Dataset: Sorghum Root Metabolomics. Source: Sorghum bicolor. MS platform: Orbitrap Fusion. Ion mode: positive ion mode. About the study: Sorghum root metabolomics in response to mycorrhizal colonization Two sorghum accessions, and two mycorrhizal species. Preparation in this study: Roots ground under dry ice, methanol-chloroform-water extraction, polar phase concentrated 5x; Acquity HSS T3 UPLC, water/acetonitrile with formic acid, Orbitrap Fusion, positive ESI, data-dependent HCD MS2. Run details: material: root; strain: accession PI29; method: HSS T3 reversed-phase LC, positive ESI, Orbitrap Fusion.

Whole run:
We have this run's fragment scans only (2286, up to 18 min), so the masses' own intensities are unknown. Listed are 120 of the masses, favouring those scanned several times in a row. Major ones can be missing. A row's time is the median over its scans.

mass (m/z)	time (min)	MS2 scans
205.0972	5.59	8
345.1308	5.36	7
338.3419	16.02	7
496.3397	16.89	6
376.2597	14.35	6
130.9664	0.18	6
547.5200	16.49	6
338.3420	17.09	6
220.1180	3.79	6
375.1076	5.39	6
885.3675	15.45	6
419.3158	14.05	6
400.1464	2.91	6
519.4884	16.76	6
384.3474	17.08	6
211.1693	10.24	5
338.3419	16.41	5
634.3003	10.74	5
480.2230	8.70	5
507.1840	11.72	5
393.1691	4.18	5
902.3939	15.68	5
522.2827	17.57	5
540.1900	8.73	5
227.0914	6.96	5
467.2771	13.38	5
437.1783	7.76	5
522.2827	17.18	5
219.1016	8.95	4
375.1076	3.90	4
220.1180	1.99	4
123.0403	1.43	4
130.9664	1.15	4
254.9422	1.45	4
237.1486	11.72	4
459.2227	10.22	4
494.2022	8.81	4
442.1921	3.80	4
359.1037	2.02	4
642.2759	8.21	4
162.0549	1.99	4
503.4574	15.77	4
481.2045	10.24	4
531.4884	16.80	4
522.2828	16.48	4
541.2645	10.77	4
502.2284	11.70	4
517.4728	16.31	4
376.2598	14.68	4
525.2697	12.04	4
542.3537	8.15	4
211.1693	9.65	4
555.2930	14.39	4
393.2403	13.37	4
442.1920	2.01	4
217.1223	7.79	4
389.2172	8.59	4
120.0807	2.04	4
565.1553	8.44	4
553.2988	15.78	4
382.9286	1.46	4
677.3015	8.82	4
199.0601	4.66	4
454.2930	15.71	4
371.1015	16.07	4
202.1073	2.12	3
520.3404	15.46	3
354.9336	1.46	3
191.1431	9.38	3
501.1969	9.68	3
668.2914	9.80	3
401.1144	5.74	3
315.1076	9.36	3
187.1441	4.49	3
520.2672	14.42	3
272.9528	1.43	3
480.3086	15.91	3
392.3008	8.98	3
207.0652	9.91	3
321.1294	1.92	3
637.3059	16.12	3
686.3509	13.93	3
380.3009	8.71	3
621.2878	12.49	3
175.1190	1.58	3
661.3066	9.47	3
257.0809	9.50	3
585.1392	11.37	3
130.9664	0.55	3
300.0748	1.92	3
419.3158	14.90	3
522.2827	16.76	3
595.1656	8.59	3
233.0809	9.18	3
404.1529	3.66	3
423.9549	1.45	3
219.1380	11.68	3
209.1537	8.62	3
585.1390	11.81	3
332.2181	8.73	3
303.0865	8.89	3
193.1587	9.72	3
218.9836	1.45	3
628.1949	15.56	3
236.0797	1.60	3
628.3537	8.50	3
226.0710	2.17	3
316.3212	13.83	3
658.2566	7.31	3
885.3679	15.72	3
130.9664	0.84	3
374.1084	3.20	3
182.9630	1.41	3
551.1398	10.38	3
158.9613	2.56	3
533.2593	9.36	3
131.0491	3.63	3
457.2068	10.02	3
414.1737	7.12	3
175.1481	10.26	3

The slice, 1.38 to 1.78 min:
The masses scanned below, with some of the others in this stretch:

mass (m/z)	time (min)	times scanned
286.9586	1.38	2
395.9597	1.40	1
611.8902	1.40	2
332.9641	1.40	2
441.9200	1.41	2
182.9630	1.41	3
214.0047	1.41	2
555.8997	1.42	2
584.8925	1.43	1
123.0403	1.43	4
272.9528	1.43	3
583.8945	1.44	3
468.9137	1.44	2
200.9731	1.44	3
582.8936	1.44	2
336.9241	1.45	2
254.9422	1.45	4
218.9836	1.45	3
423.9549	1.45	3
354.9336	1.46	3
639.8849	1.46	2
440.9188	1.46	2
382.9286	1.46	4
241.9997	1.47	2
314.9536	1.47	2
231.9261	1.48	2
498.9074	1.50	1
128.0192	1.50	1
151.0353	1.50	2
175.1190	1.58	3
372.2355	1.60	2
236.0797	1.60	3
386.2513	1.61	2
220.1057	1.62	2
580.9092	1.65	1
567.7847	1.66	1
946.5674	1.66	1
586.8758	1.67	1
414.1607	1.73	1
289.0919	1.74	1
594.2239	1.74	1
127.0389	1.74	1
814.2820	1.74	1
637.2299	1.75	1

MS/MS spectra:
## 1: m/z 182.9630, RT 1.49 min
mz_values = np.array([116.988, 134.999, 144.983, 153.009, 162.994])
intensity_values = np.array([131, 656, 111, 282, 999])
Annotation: Best ion formula, uncertain: C11ClO+. Another ion of the same compound would help confirm this. Some main peaks are unassigned, so the spectrum may be mixed.

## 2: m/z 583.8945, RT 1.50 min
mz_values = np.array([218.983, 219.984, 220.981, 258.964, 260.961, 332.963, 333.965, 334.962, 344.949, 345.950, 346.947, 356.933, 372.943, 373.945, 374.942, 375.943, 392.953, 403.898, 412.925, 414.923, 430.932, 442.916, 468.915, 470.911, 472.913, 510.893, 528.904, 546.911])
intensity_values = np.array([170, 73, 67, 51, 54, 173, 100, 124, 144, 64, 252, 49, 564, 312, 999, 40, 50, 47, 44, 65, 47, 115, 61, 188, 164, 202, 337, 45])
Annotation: Likely inorganic or metal-containing ion.

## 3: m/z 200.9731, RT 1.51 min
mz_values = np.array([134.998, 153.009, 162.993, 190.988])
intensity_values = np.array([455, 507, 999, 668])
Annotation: Likely calcium adduct ion: CaC8H3NO3+.

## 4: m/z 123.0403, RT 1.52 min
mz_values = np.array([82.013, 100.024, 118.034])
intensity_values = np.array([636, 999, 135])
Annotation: Likely magnesium adduct ion: MgC4H7N2O+.

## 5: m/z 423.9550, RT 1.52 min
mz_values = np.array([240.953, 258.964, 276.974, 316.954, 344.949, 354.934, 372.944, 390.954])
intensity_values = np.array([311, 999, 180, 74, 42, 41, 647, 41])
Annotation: Likely inorganic or metal-containing ion.

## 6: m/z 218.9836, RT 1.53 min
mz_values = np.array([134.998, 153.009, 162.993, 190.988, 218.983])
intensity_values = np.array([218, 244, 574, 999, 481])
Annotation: Likely calcium adduct ion: CaC8H5NO4+.

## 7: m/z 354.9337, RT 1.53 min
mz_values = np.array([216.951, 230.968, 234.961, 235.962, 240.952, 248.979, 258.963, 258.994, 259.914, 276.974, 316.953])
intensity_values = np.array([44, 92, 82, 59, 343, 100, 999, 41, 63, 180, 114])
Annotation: Likely inorganic or metal-containing ion.

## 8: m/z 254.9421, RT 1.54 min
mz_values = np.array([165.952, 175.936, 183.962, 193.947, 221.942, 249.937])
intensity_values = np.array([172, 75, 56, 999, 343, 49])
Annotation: Likely inorganic or metal-containing ion.

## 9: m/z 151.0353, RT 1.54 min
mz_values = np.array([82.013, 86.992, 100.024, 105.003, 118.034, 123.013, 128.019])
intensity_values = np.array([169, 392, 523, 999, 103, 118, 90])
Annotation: Likely magnesium adduct ion: MgC5H7N2O2+.

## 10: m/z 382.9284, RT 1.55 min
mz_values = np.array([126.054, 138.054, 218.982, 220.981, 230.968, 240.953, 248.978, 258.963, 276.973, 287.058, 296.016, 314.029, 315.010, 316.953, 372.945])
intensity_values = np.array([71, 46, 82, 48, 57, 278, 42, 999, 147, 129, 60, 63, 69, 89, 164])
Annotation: Likely inorganic or metal-containing ion.

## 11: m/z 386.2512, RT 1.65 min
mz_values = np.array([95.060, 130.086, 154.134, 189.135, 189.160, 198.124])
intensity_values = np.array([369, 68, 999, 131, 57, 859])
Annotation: Fragments with one fitting formula: 154.134 C8H16N3+, 130.086 C6H12NO2+, 95.060 C5H7N2+. Ranked ion formulas (unconfirmed): C16H32N7O4+, score 0.09. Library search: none.

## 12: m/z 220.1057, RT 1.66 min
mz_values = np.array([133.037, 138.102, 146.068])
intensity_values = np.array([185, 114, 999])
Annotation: [M+Na]+ of C9H15N3O2; best candidate, uncertain: Hercynine, C[N+](C)(C)C(Cc1cnc[nH]1)C(=O)[O-]. Likely class: Carboxylic acids and derivatives.
Chance of each structure for C9H15N3O2 [M+Na]+:
Hercynine, C[N+](C)(C)C(Cc1cnc[nH]1)C(=O)[O-], p=56%
not listed, p=44%
Peaks:
146.068 C6H9N3Na+ loss of C3H6O2
138.102 C7H12N3+ loss of C2H3NaO2
133.037 C5H6N2NaO+ loss of C4H9NO

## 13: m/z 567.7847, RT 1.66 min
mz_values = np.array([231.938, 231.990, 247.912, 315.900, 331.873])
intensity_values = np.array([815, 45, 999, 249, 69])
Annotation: Likely inorganic or metal-containing ion.

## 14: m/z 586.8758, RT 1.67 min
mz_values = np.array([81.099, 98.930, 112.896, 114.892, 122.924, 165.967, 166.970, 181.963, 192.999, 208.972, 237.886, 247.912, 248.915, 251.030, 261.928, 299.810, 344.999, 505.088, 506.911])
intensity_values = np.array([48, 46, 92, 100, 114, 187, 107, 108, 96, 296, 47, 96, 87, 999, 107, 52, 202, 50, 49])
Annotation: Likely inorganic or metal-containing ion.

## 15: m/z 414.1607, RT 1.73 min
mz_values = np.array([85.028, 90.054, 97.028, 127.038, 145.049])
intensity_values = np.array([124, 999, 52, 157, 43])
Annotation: Composition C15H28NO12+; not identified further.
Peaks:
145.049 C6H9O4+
127.038 C6H7O3+
97.028 C5H5O2+
90.054 C3H8NO2+
85.028 C4H5O2+

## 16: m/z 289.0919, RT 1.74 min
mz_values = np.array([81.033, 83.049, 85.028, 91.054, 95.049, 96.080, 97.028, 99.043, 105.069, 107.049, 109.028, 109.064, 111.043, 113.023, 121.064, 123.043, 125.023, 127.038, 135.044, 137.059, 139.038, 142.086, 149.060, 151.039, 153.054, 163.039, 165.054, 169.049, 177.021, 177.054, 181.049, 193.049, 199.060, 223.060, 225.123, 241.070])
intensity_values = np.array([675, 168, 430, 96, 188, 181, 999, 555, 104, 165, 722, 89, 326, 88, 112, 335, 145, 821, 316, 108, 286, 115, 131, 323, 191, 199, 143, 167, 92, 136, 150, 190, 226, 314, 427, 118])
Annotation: Composition C12H17O8+; not identified further.
Peaks:
241.070 C11H13O6+ loss of CH4O2
223.060 C11H11O5+
199.060 C9H11O5+ loss of C3H6O3
193.049 C10H9O4+
181.049 C9H9O4+
177.054 C10H9O3+
169.049 C8H9O4+
165.054 C9H9O3+
163.039 C9H7O3+
153.054 C8H9O3+
151.039 C8H7O3+
149.060 C9H9O2+
139.038 C7H7O3+
137.059 C8H9O2+
135.044 C8H7O2+
127.038 C6H7O3+
125.023 C6H5O3+
123.043 C7H7O2+
121.064 C8H9O+
113.023 C5H5O3+
111.043 C6H7O2+
109.064 C7H9O+
109.028 C6H5O2+
107.049 C7H7O+
105.069 C8H9+
99.043 C5H7O2+
97.028 C5H5O2+
95.049 C6H7O+
91.054 C7H7+
85.028 C4H5O2+
83.049 C5H7O+
81.033 C5H5O+

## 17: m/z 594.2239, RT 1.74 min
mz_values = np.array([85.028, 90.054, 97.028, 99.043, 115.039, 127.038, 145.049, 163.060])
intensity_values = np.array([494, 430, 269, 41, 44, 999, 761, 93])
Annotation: Composition C21H40NO18+; not identified further. Likely class: Organooxygen compounds.
Peaks:
163.060 C6H11O5+
145.049 C6H9O4+
127.038 C6H7O3+
115.039 C5H7O3+
99.043 C5H7O2+
97.028 C5H5O2+
85.028 C4H5O2+

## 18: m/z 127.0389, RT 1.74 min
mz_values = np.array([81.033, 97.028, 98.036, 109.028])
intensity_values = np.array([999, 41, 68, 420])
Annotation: Composition C6H7O3+; not identified further.
Peaks:
109.028 C6H5O2+ loss of H2O
97.028 C5H5O2+ loss of CH2O
81.033 C5H5O+ loss of CH2O2

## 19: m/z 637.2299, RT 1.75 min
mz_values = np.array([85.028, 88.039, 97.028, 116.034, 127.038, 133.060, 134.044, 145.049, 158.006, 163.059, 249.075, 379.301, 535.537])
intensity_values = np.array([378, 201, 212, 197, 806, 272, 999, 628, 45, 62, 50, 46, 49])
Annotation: Fragments with one fitting formula: 163.059 C6H11O5+, 145.049 C6H9O4+, 127.038 C6H7O3+, 116.034 C4H6NO3+, 97.028 C5H5O2+, 88.039 C3H6NO2+, 85.028 C4H5O2+. Ranked ion formulas (unconfirmed): C35H33N4O8+, score 0.09. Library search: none.

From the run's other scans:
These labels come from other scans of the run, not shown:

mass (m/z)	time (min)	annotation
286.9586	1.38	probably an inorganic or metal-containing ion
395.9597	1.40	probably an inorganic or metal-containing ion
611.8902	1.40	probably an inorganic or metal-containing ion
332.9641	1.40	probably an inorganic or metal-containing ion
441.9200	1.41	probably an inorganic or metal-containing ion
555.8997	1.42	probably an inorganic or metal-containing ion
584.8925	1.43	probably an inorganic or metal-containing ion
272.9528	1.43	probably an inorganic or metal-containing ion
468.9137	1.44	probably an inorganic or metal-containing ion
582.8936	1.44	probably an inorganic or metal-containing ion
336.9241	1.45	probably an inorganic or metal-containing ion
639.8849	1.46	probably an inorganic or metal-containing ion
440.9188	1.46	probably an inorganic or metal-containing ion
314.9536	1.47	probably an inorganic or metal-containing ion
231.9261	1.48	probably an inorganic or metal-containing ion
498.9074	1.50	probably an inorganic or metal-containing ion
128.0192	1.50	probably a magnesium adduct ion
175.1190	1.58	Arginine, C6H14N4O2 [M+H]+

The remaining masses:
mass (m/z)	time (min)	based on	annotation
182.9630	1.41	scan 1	tentatively C11ClO+ (the spectrum may be mixed)
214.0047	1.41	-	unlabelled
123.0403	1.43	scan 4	probably a magnesium adduct ion
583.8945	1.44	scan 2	probably an inorganic or metal-containing ion
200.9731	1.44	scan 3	probably a calcium adduct ion
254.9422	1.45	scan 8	probably an inorganic or metal-containing ion
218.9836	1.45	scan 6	probably a calcium adduct ion
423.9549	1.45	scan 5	probably an inorganic or metal-containing ion
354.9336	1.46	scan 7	probably an inorganic or metal-containing ion
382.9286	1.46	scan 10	probably an inorganic or metal-containing ion
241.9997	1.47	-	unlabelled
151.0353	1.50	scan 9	probably a magnesium adduct ion
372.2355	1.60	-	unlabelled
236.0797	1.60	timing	probably [M+K]+ of the molecule that gives 220.1057 (tentatively Hercynine)
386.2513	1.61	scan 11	unlabelled
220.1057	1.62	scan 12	tentatively Hercynine, C9H15N3O2 [M+Na]+
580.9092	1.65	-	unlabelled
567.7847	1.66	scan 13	probably an inorganic or metal-containing ion
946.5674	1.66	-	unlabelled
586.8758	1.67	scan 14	probably an inorganic or metal-containing ion
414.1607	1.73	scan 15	C15H28NO12+
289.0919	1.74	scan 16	C12H17O8+
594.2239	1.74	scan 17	C21H40NO18+
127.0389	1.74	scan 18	C6H7O3+
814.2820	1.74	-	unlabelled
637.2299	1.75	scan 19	unlabelled

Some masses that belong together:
- At 1.62 min, 2 masses probably come from one molecule, tentatively Hercynine (C9H15N3O2): 220.1057 [M+Na]+ and 236.0797 [M+K]+.